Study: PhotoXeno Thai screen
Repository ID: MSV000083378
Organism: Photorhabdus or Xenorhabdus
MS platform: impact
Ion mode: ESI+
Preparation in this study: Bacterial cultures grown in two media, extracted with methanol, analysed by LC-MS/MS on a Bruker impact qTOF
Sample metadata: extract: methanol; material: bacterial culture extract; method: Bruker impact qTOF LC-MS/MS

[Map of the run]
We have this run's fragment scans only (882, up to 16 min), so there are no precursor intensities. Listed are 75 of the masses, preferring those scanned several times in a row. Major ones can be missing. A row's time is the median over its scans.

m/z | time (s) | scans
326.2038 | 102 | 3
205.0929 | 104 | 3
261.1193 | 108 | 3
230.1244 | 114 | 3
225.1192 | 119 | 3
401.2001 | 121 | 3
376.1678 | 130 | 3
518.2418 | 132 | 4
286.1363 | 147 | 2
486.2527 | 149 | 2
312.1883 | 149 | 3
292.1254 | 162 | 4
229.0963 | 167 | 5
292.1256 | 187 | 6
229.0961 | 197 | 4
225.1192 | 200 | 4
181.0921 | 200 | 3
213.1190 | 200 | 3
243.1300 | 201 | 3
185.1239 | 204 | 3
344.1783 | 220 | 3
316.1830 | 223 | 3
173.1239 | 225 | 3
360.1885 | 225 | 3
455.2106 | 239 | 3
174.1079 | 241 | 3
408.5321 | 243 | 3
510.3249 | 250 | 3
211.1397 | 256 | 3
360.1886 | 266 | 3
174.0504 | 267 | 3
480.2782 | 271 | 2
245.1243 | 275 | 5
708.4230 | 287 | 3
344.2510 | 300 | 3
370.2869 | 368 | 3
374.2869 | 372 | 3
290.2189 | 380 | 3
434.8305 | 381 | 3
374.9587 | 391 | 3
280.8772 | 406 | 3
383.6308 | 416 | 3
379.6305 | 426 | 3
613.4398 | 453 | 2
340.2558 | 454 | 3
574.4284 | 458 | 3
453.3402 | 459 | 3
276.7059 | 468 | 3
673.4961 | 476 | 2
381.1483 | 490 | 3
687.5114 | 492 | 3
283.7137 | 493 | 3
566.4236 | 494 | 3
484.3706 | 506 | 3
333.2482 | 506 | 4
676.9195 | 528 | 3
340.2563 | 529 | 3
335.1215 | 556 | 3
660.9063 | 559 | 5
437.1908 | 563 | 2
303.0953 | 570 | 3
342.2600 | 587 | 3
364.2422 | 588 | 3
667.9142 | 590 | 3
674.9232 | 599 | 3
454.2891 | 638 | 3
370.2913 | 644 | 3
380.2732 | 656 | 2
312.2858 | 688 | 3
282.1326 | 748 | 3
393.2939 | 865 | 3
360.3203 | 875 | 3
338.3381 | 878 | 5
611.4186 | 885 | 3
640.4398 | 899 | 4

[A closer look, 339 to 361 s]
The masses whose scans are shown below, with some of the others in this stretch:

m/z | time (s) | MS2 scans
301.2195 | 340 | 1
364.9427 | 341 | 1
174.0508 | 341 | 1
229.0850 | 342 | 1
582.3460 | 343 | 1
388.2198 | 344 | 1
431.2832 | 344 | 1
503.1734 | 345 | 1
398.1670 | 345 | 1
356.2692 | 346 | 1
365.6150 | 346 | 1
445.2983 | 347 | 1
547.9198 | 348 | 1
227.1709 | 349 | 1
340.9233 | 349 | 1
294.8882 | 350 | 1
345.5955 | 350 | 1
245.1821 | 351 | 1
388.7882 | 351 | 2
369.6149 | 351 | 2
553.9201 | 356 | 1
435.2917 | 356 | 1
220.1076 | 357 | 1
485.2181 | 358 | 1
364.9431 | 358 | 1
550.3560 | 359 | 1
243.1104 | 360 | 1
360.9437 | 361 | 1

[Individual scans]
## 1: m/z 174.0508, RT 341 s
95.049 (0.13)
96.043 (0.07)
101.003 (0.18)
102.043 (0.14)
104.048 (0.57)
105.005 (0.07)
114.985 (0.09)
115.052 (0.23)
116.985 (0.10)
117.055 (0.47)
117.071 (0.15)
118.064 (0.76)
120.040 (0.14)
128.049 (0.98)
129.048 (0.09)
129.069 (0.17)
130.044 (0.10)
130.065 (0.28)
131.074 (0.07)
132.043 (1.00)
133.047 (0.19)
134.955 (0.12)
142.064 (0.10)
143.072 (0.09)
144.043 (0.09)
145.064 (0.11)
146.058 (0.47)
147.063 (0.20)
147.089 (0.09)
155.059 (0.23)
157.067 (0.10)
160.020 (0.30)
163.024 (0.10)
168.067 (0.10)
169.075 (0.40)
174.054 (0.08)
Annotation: Ion formula probably C8H9NNaO2+. This ion alone may not settle the call.
Annotated peaks: 146.058 = C7H9NNaO+; 144.043 = C7H7NNaO+; 120.040 = C5H7NNaO+; 95.049 = C6H7O+

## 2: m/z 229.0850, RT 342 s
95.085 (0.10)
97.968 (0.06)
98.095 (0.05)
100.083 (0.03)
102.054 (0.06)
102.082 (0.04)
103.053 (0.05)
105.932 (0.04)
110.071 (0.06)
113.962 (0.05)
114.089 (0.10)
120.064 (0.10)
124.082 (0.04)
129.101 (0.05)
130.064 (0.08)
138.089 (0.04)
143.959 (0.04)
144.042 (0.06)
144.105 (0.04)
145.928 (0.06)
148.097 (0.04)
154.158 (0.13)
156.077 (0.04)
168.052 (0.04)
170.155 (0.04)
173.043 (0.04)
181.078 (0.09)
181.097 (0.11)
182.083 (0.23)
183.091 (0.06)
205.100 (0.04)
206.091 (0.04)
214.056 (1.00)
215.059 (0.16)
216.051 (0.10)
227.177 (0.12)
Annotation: Fragments with one fitting formula: 120.064 C4H10NO3+, 98.095 C6H12N+. No confident formula. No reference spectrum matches.

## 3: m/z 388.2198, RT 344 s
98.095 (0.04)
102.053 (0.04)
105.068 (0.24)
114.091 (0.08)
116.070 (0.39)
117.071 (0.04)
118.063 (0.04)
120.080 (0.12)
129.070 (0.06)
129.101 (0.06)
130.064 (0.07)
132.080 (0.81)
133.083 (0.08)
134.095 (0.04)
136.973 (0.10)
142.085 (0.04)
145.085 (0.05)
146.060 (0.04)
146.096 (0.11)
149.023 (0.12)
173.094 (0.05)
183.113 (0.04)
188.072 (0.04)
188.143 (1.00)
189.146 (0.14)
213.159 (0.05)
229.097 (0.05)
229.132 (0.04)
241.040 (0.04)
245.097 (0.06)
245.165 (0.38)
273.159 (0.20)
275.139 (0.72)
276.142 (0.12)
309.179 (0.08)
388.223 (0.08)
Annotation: C21H30N3O4+; most likely C21H29N3O4 as [M+H]+. No structure assigned.
Annotated peaks: 388.223 = C21H30N3O4+ precursor; 309.179 = C16H25N2O4+; 273.159 = C16H21N2O2+; 245.165 = C15H21N2O+; 245.097 = C18H13O+; 229.132 = C14H17N2O+; 229.097 = C13H13N2O2+; 213.159 = C11H21N2O2+; 188.143 = C13H18N+; 173.094 = C12H13O+; 149.023 = C8H5O3+; 146.096 = C10H12N+; 146.060 = C9H8NO+; 145.085 = C7H13O3+; 142.085 = C7H12NO2+; 132.080 = C9H10N+; 130.064 = C9H8N+; 129.070 = C10H9+; 120.080 = C8H10N+; 116.070 = C5H10NO2+; 114.091 = C6H12NO+; 105.068 = C8H9+; 98.095 = C6H12N+

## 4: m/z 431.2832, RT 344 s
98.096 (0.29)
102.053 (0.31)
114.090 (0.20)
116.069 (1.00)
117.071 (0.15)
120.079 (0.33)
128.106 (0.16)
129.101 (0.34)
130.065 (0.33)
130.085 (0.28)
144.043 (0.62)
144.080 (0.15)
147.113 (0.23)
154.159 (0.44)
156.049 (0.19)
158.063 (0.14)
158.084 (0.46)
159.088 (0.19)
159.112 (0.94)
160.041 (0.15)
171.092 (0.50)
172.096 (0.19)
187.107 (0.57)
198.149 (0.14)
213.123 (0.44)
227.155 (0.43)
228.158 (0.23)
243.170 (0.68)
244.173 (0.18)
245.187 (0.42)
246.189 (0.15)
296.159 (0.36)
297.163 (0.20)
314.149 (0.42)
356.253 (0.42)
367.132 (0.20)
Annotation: Precursor loses C2H5NO2 to 356.253. Fragments with one fitting formula: 154.159 C10H20N+, 116.069 C5H10NO2+, 102.053 C4H8NO2+, 98.096 C6H12N+. No confident formula. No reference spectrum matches.

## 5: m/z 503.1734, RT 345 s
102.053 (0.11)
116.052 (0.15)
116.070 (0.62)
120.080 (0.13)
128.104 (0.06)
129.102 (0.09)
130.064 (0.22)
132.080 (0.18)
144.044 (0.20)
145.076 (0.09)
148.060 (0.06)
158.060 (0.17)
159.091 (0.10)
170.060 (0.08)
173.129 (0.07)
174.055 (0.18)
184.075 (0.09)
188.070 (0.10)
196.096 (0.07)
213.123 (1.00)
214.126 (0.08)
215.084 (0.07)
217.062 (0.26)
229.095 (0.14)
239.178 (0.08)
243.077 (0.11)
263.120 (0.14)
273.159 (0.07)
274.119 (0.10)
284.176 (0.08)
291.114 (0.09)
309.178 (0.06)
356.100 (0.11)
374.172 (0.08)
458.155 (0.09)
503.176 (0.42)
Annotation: Fragments with one fitting formula: 116.070 C5H10NO2+, 102.053 C4H8NO2+. No confident formula. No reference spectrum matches.

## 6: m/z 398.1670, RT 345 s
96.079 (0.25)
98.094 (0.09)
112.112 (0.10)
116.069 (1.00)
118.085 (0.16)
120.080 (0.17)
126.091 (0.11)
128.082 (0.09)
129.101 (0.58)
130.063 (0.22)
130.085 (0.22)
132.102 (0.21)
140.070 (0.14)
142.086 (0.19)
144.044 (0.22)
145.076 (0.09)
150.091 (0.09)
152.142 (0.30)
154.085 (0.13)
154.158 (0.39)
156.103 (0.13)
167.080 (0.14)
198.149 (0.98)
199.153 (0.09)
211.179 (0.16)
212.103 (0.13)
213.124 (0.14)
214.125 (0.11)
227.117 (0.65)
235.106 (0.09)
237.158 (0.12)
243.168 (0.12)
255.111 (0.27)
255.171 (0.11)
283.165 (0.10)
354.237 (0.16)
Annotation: Ion formula probably C21H24N3O5+. This scan alone may not settle the call.
Ranked candidates for C21H23N3O5 [M+H]+: 0.13 O=C(Cc1c[nH]c2ccccc12)C(=O)N1CCCC1C(=O)N1CCCC1C(=O)O (in silico); 0.87 none of these
Annotated peaks: 283.165 = C19H23O2+; 255.171 = C18H23O+; 255.111 = C15H15N2O2+; 235.106 = C12H15N2O3+; 227.117 = C14H15N2O+; 212.103 = C9H14N3O3+; 167.080 = C8H11N2O2+; 156.103 = C8H14NO2+; 154.085 = C8H12NO2+; 152.142 = C10H18N+; 150.091 = C9H12NO+; 145.076 = C9H9N2+; 144.044 = C9H6NO+; 142.086 = C7H12NO2+; 140.070 = C7H10NO2+; 132.102 = C6H14NO2+; 130.085 = C6H12NO2+; 130.063 = C9H8N+; 128.082 = C5H10N3O+; 126.091 = C7H12NO+; 120.080 = C8H10N+; 118.085 = C5H12NO2+; 116.069 = C5H10NO2+; 112.112 = C7H14N+; 98.094 = C6H12N+; 96.079 = C6H10N+

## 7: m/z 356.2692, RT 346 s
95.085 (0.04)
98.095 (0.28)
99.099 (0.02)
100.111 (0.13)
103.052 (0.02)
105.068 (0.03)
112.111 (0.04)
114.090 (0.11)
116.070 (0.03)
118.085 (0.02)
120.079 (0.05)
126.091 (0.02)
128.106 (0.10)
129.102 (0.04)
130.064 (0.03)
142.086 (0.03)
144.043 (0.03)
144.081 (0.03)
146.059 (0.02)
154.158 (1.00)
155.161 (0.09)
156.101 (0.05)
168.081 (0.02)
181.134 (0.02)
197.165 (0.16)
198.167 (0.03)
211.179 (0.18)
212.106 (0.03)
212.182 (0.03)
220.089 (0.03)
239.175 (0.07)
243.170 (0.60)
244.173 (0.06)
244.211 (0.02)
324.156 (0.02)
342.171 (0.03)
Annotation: Fragments with one fitting formula: 154.158 C10H20N+, 100.111 C6H14N+, 98.095 C6H12N+. No confident formula. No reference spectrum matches.

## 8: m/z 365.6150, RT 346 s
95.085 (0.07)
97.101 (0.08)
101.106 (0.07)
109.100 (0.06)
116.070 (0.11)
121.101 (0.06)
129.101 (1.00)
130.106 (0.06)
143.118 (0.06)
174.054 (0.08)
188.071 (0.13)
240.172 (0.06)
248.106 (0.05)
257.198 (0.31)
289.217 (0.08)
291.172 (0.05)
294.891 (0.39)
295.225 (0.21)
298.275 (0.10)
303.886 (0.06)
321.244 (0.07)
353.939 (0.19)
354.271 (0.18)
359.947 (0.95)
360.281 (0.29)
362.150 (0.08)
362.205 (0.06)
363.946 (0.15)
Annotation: Fragments with one fitting formula: 121.101 C9H13+, 116.070 C5H10NO2+, 101.106 C5H13N2+, 97.101 C7H13+. No confident formula. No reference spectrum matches.

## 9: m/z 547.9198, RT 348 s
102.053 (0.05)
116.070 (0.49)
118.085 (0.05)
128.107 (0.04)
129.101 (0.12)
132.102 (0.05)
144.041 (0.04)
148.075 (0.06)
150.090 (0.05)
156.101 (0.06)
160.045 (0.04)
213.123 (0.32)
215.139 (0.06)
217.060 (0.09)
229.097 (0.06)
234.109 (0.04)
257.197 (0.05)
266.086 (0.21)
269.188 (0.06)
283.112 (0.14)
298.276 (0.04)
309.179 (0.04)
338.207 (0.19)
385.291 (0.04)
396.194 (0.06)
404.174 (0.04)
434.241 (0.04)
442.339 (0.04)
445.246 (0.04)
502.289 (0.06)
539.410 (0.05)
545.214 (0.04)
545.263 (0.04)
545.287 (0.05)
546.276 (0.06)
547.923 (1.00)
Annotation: Fragments with one fitting formula: 118.085 C5H12NO2+, 116.070 C5H10NO2+, 102.053 C4H8NO2+. No confident formula. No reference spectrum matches.

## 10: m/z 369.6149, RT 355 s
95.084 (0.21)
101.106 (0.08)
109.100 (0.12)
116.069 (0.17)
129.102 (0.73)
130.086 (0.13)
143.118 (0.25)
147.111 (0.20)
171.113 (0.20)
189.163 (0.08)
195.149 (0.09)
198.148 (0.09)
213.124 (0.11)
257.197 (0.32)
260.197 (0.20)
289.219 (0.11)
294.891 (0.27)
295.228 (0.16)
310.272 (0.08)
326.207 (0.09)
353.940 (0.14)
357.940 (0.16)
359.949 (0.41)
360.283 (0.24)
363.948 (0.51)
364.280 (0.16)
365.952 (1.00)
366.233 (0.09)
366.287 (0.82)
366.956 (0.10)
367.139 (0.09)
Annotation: Fragments with one fitting formula: 116.069 C5H10NO2+, 101.106 C5H13N2+. No confident formula. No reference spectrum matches.

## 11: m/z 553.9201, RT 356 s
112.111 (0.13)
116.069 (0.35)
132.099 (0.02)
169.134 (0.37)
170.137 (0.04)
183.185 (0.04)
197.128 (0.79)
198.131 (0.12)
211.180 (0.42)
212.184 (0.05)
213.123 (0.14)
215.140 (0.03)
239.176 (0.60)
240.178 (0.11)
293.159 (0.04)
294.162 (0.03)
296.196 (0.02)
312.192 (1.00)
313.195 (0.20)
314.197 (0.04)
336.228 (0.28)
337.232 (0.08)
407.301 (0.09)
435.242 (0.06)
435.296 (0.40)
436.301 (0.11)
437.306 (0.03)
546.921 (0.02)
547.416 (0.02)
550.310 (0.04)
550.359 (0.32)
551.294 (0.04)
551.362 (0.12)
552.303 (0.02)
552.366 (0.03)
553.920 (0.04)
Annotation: Fragments with one fitting formula: 116.069 C5H10NO2+, 112.111 C7H14N+. No confident formula. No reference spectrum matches.

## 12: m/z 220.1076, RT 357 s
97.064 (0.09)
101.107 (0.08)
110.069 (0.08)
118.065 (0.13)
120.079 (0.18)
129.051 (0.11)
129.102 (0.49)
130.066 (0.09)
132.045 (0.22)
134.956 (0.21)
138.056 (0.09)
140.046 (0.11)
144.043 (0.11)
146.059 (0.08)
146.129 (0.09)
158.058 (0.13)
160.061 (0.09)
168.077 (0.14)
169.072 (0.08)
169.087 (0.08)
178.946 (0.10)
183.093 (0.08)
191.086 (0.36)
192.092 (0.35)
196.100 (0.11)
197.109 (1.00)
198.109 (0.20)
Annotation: Fragments with one fitting formula: 146.129 C6H16N3O+, 101.107 C5H13N2+. No confident formula. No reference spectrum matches.

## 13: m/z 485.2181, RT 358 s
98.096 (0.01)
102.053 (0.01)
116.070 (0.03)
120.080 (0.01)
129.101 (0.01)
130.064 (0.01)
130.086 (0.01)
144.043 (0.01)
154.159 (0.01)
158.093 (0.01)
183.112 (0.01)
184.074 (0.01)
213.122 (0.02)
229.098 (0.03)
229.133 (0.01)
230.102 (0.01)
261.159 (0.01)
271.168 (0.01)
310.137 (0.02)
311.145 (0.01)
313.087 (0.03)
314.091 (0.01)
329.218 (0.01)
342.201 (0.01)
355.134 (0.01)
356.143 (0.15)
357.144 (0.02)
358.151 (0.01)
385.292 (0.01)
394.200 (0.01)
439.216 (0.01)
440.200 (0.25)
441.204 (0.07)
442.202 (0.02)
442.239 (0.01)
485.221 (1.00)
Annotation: Precursor loses CH3NO to 440.200. Fragments with one fitting formula: 116.070 C5H10NO2+. No confident formula. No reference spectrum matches.

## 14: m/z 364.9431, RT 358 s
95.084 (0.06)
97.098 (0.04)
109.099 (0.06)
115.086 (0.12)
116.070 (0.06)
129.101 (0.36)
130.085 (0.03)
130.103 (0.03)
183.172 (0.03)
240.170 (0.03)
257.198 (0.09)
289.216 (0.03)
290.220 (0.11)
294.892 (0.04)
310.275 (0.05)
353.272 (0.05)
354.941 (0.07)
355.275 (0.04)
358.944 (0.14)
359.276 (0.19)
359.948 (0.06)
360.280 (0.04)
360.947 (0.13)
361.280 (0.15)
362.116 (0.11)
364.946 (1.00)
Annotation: Fragments with one fitting formula: 116.070 C5H10NO2+, 115.086 C5H11N2O+. No confident formula. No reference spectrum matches.

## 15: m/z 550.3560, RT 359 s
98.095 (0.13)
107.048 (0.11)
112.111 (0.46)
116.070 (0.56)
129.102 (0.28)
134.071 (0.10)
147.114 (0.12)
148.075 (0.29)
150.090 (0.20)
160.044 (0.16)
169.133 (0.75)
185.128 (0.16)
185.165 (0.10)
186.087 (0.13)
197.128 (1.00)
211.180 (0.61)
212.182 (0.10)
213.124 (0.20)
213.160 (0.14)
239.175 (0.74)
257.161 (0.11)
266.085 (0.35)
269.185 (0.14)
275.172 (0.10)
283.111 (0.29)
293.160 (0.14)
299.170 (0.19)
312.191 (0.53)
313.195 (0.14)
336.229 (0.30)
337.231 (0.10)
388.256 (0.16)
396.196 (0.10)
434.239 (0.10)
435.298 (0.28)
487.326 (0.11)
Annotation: C28H48N5O6+; most likely C28H47N5O6 as [M+H]+. No structure assigned. This scan alone may not settle the call.
Annotated peaks: 487.326 = C27H43N4O4+; 434.239 = C21H32N5O5+; 336.229 = C18H30N3O3+; 299.170 = C13H23N4O4+; 283.111 = C21H15O+; 266.085 = C10H12N5O4+; 213.160 = C11H21N2O2+; 211.180 = C12H23N2O+; 197.128 = C10H17N2O2+; 186.087 = C7H12N3O3+; 185.165 = C10H21N2O+; 185.128 = C9H17N2O2+; 169.133 = C9H17N2O+; 150.090 = C9H12NO+; 148.075 = C9H10NO+; 147.114 = C6H15N2O2+; 134.071 = C7H8N3+; 116.070 = C5H10NO2+; 112.111 = C7H14N+; 107.048 = C7H7O+; 98.095 = C6H12N+

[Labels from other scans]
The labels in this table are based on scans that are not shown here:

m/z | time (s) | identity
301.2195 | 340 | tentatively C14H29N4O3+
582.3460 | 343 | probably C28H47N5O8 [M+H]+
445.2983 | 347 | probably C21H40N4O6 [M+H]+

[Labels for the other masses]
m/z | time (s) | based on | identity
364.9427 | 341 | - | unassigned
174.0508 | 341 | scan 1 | tentatively C8H9NNaO2+
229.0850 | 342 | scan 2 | unassigned
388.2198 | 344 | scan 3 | probably C21H29N3O4 [M+H]+
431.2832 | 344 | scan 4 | unassigned
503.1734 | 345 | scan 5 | unassigned
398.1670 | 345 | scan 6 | tentatively C21H24N3O5+
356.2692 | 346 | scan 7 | unassigned
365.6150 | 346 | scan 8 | unassigned
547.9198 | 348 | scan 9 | unassigned
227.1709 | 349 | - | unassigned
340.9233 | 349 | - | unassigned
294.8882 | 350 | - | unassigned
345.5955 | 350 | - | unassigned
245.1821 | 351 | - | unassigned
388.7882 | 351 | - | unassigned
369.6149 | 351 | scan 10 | unassigned
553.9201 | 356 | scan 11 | unassigned
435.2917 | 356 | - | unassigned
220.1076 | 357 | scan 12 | unassigned
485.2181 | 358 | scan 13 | unassigned
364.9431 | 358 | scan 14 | unassigned
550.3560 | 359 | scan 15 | probably C28H47N5O6 [M+H]+
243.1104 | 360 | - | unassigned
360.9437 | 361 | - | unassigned